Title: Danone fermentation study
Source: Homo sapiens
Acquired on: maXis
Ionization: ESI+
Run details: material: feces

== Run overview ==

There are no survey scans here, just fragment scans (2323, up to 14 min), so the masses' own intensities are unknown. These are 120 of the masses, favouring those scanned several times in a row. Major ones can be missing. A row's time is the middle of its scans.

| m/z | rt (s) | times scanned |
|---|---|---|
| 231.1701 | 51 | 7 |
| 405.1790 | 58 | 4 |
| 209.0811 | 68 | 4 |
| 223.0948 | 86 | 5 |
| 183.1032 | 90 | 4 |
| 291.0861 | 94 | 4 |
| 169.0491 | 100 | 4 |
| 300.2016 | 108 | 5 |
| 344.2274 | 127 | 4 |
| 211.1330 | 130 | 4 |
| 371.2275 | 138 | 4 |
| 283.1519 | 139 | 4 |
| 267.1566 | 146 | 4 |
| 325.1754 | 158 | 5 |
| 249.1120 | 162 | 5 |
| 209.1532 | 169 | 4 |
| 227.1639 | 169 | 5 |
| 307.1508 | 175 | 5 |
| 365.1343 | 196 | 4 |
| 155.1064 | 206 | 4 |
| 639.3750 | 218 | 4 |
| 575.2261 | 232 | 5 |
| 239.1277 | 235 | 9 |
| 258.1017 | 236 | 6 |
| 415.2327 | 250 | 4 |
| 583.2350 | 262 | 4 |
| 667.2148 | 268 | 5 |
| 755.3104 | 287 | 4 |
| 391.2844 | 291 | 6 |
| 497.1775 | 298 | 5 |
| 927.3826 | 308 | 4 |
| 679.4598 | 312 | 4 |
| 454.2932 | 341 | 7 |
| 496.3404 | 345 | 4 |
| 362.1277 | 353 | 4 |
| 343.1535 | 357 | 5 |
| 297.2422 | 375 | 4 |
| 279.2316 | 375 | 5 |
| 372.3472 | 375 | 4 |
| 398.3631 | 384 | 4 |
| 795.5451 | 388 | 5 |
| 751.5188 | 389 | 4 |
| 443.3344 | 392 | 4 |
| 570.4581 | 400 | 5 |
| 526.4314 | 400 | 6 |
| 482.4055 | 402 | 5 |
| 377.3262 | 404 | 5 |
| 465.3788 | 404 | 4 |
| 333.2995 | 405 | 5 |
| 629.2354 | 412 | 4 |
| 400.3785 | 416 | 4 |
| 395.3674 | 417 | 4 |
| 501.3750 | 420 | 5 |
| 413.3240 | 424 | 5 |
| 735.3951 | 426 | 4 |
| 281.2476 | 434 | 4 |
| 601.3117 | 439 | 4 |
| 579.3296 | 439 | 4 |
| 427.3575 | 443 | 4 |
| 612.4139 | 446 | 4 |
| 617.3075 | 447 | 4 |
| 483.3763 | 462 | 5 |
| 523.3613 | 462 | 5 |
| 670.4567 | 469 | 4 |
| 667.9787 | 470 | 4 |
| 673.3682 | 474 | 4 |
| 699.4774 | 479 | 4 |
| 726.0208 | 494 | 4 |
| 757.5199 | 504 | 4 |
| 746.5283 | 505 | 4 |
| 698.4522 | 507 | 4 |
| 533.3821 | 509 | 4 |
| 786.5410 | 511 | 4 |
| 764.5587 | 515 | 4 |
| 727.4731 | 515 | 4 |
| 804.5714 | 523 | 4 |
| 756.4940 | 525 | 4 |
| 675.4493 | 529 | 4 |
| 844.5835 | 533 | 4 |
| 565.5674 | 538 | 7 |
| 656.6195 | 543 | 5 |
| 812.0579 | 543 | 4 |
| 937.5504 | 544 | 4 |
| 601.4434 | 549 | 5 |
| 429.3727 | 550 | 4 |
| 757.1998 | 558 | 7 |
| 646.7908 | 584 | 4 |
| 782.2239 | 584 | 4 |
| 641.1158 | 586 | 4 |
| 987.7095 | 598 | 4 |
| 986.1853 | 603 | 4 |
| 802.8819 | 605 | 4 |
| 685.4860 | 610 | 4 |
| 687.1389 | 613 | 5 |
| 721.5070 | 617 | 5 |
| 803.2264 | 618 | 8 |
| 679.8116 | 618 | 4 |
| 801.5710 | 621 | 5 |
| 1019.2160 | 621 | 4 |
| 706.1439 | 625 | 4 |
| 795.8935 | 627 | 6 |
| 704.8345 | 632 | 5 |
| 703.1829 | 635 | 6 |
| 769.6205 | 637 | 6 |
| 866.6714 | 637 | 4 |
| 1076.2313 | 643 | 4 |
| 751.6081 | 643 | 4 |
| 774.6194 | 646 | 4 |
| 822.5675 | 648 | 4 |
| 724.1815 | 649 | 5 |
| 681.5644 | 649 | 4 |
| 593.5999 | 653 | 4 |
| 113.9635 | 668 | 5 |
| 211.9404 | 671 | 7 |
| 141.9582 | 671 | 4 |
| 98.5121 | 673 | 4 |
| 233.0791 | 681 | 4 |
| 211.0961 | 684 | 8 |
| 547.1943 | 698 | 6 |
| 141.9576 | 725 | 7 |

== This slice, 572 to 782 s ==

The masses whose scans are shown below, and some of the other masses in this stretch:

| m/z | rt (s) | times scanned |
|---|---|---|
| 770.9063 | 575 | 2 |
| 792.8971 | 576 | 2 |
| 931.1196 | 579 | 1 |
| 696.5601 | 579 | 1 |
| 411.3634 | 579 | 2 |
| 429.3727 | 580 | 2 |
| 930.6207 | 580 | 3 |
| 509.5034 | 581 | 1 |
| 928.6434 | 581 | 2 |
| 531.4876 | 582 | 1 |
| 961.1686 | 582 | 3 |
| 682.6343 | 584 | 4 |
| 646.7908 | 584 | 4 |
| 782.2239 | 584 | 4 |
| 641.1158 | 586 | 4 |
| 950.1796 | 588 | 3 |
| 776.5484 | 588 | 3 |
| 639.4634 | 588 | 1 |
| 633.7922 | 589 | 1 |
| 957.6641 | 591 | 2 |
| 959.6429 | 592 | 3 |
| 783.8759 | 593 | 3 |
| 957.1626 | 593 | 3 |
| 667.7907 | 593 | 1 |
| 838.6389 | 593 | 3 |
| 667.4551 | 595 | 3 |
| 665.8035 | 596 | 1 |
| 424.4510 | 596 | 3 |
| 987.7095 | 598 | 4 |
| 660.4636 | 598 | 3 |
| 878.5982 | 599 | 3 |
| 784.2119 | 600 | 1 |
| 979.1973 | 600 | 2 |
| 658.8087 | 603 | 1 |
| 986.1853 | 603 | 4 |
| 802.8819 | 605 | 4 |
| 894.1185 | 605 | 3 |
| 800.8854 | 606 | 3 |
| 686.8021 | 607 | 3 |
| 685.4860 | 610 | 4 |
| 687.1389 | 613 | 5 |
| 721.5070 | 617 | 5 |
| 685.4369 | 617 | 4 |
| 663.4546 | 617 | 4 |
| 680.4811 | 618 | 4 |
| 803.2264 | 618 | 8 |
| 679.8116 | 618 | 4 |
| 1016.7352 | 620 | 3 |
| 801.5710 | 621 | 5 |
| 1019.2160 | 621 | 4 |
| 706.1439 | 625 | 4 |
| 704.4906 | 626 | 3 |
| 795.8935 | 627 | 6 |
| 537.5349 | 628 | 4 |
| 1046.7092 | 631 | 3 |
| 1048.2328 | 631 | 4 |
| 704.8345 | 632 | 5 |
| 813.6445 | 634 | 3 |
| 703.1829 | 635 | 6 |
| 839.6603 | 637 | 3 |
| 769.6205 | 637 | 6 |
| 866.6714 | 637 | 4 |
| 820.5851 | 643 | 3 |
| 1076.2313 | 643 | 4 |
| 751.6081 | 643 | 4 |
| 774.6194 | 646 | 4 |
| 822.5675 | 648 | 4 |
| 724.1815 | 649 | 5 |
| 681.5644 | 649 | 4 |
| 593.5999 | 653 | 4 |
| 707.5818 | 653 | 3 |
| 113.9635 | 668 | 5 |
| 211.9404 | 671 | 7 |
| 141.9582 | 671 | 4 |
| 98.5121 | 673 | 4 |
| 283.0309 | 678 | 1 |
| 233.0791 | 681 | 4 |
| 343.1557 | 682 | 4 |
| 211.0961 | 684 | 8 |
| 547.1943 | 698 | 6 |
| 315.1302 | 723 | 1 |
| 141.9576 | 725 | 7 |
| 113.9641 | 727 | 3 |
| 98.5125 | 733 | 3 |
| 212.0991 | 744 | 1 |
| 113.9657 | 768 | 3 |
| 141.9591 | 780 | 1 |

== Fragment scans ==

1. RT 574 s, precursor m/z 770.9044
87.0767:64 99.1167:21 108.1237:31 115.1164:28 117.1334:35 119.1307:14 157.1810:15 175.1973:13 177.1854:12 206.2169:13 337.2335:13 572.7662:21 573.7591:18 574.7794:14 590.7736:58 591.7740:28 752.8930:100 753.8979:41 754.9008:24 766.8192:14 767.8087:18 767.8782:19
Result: Precursor loses H2O to 752.8930. Small ions: 99.1167 C7H15+.

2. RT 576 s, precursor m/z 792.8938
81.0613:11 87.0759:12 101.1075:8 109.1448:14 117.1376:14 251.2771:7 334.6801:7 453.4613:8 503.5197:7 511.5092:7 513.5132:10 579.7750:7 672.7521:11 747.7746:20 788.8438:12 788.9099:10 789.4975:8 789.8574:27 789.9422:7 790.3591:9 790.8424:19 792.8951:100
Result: Small ions: 117.1376 C6H17N2+, 101.1075 C5H13N2+.

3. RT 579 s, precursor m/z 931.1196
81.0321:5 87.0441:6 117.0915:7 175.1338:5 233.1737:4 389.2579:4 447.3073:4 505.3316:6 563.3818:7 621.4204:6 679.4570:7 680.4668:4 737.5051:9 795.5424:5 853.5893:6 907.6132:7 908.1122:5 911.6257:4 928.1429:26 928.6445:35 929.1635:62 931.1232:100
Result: Small ions: 117.0915 C6H13O2+, 87.0441 C4H7O2+.

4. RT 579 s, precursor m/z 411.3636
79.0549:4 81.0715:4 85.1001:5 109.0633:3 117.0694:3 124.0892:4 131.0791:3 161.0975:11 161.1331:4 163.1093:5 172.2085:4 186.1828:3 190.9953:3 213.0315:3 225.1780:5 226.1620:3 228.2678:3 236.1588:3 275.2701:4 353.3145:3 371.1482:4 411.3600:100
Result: Composition C29H47O+; not identified further. This scan alone may not settle the call.

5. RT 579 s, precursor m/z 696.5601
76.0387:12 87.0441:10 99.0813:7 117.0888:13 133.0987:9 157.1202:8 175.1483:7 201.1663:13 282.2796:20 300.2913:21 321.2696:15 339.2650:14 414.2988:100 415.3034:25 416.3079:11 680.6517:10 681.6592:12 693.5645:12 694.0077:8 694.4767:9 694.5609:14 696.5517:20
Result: Ion formula probably C44H74NO5+. This scan alone may not settle the call.

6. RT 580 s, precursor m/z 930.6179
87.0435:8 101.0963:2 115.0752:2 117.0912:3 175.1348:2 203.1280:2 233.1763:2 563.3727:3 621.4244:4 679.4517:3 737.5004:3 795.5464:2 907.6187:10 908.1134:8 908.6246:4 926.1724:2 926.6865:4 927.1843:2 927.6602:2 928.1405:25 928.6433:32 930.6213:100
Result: Small ions: 117.0912 C6H13O2+, 115.0752 C6H11O2+, 101.0963 C6H13O+, 87.0435 C4H7O2+.

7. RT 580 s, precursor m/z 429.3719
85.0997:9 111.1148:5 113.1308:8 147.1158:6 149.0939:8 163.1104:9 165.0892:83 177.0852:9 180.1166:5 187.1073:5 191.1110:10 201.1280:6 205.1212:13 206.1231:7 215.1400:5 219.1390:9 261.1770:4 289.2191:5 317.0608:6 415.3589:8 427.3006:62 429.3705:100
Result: Composition C29H49O2+; not identified further.

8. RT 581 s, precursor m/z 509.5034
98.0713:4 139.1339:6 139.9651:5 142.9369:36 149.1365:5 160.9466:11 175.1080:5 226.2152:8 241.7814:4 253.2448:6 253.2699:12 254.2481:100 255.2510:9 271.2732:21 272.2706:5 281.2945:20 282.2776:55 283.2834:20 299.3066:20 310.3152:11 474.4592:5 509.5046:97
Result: Tentatively N-[2-(tetradecanoylamino)ethyl]hexadecanamide, CCCCCCCCCCCCCCCC(=O)NCCNC(=O)CCCCCCCCCCCCC or a related isomer (C32H64N2O2, [M+H]+).
Peak formulas, by exact mass:
509.5046 = precursor
299.3066 = C18H39N2O+
282.2776 = C18H36NO+
281.2945 = C18H37N2+
271.2732 = C16H35N2O+
254.2481 = C16H32NO+
226.2152 = C14H28NO+

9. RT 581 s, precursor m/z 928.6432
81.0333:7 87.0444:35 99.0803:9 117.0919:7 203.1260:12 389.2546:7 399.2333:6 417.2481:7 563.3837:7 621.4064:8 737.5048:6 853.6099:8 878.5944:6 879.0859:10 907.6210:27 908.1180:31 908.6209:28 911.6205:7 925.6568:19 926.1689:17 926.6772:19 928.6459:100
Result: Precursor loses C2H5NO2 to 853.6099. Small ions: 99.0803 C6H11O+, 87.0444 C4H7O2+.

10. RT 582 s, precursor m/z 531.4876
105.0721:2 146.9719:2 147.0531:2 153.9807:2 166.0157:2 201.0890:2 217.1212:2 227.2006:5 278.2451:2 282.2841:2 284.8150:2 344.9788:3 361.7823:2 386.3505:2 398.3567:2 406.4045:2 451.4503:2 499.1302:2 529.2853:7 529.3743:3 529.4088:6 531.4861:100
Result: Ion formula probably C32H64N2NaO2+. This ion alone may not settle the call.

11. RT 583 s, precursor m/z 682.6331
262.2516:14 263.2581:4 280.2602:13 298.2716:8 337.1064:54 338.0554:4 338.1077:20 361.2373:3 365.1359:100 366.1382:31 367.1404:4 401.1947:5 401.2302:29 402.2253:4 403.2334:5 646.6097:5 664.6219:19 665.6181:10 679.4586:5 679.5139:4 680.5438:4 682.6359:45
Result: Composition C42H84NO5+; not identified further.

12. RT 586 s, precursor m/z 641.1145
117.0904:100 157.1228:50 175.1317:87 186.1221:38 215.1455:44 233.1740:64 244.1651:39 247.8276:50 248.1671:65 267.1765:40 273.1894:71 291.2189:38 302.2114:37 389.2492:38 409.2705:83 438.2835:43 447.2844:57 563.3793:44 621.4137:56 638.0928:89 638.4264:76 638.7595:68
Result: Ion formula probably C30H25O16+. This scan alone may not settle the call. Much of the strong signal is not assigned to this ion.

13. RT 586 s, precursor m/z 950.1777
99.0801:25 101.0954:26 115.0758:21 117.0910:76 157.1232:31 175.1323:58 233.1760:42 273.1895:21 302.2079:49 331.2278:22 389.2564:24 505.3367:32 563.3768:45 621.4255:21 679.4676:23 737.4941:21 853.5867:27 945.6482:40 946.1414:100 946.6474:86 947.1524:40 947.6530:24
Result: Small ions: 117.0910 C6H13O2+, 115.0758 C6H11O2+.

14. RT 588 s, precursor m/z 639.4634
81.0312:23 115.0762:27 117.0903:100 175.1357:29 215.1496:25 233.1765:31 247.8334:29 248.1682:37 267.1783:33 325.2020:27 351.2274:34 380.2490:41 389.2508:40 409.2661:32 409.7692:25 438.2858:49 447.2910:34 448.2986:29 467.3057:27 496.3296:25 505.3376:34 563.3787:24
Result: Unassigned.

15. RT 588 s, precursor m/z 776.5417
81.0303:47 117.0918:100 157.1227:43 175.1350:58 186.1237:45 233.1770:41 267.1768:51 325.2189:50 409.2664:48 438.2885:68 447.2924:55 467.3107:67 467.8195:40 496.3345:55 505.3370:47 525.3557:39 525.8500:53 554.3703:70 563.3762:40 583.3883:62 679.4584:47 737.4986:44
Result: Small ions: 157.1227 C9H17O2+.

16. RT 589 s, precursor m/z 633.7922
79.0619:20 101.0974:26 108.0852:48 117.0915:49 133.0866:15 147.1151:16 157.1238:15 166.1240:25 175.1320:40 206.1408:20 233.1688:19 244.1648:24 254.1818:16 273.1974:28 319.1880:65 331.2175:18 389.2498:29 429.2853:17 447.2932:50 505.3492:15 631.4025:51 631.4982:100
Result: Small ions: 117.0915 C6H13O2+.

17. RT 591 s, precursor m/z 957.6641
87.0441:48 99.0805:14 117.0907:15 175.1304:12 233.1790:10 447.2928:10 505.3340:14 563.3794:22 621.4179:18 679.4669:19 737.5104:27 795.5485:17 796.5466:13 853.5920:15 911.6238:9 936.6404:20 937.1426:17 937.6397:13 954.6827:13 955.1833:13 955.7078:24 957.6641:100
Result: Precursor loses C2H6O to 911.6238. Small ions: 99.0805 C6H11O+, 87.0441 C4H7O2+.

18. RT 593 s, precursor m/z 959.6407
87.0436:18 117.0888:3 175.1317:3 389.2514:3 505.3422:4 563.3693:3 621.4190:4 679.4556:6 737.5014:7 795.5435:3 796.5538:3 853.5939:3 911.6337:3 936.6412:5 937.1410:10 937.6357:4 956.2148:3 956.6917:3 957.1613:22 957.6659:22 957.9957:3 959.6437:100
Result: Precursor loses CH4S to 911.6337. Small ions: 87.0436 C4H7O2+.

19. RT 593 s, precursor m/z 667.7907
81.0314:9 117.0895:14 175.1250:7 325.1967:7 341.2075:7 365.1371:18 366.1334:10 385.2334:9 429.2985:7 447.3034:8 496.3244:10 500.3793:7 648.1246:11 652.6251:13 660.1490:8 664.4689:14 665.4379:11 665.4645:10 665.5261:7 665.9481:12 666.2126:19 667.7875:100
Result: Reads as inorganic or metal-containing ion. This scan alone may not settle the call.

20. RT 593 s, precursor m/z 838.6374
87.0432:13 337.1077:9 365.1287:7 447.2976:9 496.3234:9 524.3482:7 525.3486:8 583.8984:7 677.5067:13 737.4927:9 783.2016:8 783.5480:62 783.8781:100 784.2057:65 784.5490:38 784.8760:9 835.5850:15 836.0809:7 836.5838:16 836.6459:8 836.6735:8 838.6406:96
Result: Ion formula probably C46H89NNaO10+. This ion alone may not settle the call. Much of the strong signal is not assigned to this ion.

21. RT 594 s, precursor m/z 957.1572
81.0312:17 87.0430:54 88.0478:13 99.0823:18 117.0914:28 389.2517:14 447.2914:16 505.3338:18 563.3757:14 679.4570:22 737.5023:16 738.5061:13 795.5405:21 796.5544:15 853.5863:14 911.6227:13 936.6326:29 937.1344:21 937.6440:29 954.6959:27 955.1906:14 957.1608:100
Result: Small ions: 117.0914 C6H13O2+, 87.0430 C4H7O2+.

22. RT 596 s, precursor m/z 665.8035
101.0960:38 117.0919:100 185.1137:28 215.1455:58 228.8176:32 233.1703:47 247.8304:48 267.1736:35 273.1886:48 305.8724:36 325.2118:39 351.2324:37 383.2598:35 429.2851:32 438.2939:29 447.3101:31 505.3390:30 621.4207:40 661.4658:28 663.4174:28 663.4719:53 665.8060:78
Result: Reads as inorganic or metal-containing ion. This scan alone may not settle the call.

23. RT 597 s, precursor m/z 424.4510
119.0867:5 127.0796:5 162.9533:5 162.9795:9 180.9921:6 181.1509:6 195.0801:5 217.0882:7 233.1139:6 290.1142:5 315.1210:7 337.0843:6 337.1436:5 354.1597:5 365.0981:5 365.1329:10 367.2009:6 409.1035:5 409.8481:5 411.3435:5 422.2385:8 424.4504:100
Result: Ion formula probably C28H58NO+. This scan alone may not settle the call.

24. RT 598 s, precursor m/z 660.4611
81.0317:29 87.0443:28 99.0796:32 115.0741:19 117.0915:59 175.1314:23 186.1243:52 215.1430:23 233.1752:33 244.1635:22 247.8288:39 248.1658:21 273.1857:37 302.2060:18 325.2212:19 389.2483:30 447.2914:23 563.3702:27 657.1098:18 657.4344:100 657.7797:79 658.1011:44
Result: Small ions: 117.0915 C6H13O2+, 87.0443 C4H7O2+.

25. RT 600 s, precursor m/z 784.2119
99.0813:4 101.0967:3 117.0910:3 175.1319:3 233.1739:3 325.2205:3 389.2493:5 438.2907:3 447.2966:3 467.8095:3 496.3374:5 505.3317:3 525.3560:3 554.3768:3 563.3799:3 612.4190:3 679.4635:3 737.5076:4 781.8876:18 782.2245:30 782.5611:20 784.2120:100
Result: Small ions: 117.0910 C6H13O2+, 101.0967 C6H13O+.

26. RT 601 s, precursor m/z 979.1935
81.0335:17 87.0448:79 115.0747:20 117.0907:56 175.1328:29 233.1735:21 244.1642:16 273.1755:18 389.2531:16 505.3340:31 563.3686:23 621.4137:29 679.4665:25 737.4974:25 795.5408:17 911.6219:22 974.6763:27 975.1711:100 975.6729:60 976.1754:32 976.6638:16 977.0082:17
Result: Small ions: 87.0448 C4H7O2+, 81.0335 C5H5O+.

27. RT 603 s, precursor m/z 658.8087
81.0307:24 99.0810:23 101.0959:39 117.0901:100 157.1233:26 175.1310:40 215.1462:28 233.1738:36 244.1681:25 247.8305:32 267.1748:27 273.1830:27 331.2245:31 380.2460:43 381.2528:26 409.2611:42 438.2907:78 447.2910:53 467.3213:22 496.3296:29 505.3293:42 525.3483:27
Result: Small ions: 101.0959 C6H13O+, 99.0810 C6H11O+.

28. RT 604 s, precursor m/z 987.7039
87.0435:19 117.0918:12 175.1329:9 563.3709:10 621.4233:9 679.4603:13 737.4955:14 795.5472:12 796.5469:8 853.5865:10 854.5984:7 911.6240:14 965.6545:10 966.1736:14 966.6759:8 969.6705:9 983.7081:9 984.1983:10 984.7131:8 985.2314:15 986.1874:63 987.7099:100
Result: Small ions: 87.0435 C4H7O2+.

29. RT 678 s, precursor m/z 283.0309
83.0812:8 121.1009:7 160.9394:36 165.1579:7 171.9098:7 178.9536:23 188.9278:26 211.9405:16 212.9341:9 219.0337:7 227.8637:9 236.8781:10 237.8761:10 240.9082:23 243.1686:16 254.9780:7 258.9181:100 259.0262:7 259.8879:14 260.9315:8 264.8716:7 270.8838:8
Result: Reads as inorganic or metal-containing ion.

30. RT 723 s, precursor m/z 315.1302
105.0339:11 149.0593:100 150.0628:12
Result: Ranked ion formulas (unconfirmed): C12H19N4O6+, score 0.10.

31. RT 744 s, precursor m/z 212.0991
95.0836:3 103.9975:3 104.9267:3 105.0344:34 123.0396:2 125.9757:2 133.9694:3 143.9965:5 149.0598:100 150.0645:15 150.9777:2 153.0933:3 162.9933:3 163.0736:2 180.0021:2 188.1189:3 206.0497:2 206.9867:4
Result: [M+H]+ of C11H14O4; best candidate, uncertain: 2-(2-Hydroxyethoxy)ethyl benzoate, O=C(OCCOCCO)c1ccccc1. What was isolated is the M+1 isotope of that ion.

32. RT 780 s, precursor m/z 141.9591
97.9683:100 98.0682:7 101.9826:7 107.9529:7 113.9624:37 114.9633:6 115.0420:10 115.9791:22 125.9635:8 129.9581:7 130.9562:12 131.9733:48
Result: Reads as inorganic or metal-containing ion.

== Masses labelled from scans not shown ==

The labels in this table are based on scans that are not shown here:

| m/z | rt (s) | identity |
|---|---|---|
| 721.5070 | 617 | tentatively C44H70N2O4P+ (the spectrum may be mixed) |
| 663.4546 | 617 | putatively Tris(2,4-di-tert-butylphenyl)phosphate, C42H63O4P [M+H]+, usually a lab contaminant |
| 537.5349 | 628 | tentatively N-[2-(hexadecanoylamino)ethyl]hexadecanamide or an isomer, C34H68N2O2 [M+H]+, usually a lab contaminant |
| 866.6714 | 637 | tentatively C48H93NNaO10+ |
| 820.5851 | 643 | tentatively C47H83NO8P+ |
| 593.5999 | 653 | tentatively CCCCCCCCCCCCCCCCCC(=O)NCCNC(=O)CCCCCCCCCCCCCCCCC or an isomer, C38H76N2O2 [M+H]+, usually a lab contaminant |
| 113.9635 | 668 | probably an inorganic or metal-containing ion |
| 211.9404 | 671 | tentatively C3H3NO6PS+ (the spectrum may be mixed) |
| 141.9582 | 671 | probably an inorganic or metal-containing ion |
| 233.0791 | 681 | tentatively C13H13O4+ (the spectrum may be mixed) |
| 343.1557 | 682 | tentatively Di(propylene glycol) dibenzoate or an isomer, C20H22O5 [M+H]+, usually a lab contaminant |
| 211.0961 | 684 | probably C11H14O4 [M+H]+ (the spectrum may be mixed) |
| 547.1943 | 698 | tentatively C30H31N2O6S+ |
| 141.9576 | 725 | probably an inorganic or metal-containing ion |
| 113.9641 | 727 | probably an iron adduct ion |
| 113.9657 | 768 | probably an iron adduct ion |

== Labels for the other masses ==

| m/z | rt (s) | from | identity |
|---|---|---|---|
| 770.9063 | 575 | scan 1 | unassigned |
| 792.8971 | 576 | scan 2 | unassigned |
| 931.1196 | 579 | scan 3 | unassigned |
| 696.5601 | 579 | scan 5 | tentatively C44H74NO5+ |
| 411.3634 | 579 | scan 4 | probably C29H47O+ |
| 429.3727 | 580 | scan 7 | probably C29H49O2+ |
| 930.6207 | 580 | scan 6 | unassigned |
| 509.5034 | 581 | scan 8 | tentatively N-[2-(tetradecanoylamino)ethyl]hexadecanamide or an isomer, C32H64N2O2 [M+H]+, usually a lab contaminant |
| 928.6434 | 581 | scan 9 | unassigned |
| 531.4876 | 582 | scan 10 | tentatively C32H64N2NaO2+ |
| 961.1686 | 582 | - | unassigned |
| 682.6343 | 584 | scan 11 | probably C42H84NO5+ |
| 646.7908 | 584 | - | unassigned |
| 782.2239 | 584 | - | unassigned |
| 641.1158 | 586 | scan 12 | tentatively C30H25O16+ (the spectrum may be mixed) |
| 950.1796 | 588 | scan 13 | unassigned |
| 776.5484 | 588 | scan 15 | unassigned |
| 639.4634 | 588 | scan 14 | unassigned |
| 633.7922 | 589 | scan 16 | unassigned |
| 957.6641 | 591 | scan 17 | unassigned |
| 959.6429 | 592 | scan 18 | unassigned |
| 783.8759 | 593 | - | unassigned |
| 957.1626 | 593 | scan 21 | unassigned |
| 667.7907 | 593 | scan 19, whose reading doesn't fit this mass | unassigned |
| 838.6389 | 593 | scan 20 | tentatively C46H89NNaO10+ (the spectrum may be mixed) |
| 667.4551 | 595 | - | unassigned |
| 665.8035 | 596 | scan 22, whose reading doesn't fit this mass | unassigned |
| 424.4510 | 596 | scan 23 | tentatively C28H58NO+ |
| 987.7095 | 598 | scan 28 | unassigned |
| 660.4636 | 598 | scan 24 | unassigned |
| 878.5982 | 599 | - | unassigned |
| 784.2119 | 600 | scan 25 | unassigned |
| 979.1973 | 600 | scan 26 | unassigned |
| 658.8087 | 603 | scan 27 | unassigned |
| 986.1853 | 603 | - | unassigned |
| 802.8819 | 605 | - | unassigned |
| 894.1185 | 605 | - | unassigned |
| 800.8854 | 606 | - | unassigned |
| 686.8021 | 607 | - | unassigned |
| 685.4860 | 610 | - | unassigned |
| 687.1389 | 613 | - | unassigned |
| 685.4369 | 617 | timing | probably [M+Na]+ of the molecule that gives 663.4546 (putatively Tris(2,4-di-tert-butylphenyl)phosphate), usually a lab contaminant |
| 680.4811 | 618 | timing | probably [M+NH4]+ of the molecule that gives 663.4546 (putatively Tris(2,4-di-tert-butylphenyl)phosphate), usually a lab contaminant |
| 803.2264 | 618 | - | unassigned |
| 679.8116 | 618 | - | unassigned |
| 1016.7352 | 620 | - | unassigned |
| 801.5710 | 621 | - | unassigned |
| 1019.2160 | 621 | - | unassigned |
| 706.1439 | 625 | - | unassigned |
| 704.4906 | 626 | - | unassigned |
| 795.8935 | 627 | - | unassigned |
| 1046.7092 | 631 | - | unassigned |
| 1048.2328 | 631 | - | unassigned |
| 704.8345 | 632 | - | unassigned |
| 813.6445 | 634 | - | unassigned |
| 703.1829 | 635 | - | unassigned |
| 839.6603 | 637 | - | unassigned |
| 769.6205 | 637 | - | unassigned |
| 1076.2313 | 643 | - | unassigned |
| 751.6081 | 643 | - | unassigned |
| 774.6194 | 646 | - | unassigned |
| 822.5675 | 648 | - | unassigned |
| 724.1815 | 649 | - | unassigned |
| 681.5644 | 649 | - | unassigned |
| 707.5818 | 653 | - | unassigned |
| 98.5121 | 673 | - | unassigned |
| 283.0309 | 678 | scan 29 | probably an inorganic or metal-containing ion |
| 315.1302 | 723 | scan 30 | unassigned |
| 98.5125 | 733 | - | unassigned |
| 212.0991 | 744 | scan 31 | perhaps an isotope peak of C11H15O4+ |
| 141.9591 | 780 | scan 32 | probably an inorganic or metal-containing ion |

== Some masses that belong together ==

- At 617 s, 3 masses probably come from one molecule, putatively Tris(2,4-di-tert-butylphenyl)phosphate (C42H63O4P), usually a lab contaminant: 663.4546 [M+H]+, 685.4369 [M+Na]+ and 680.4811 [M+NH4]+.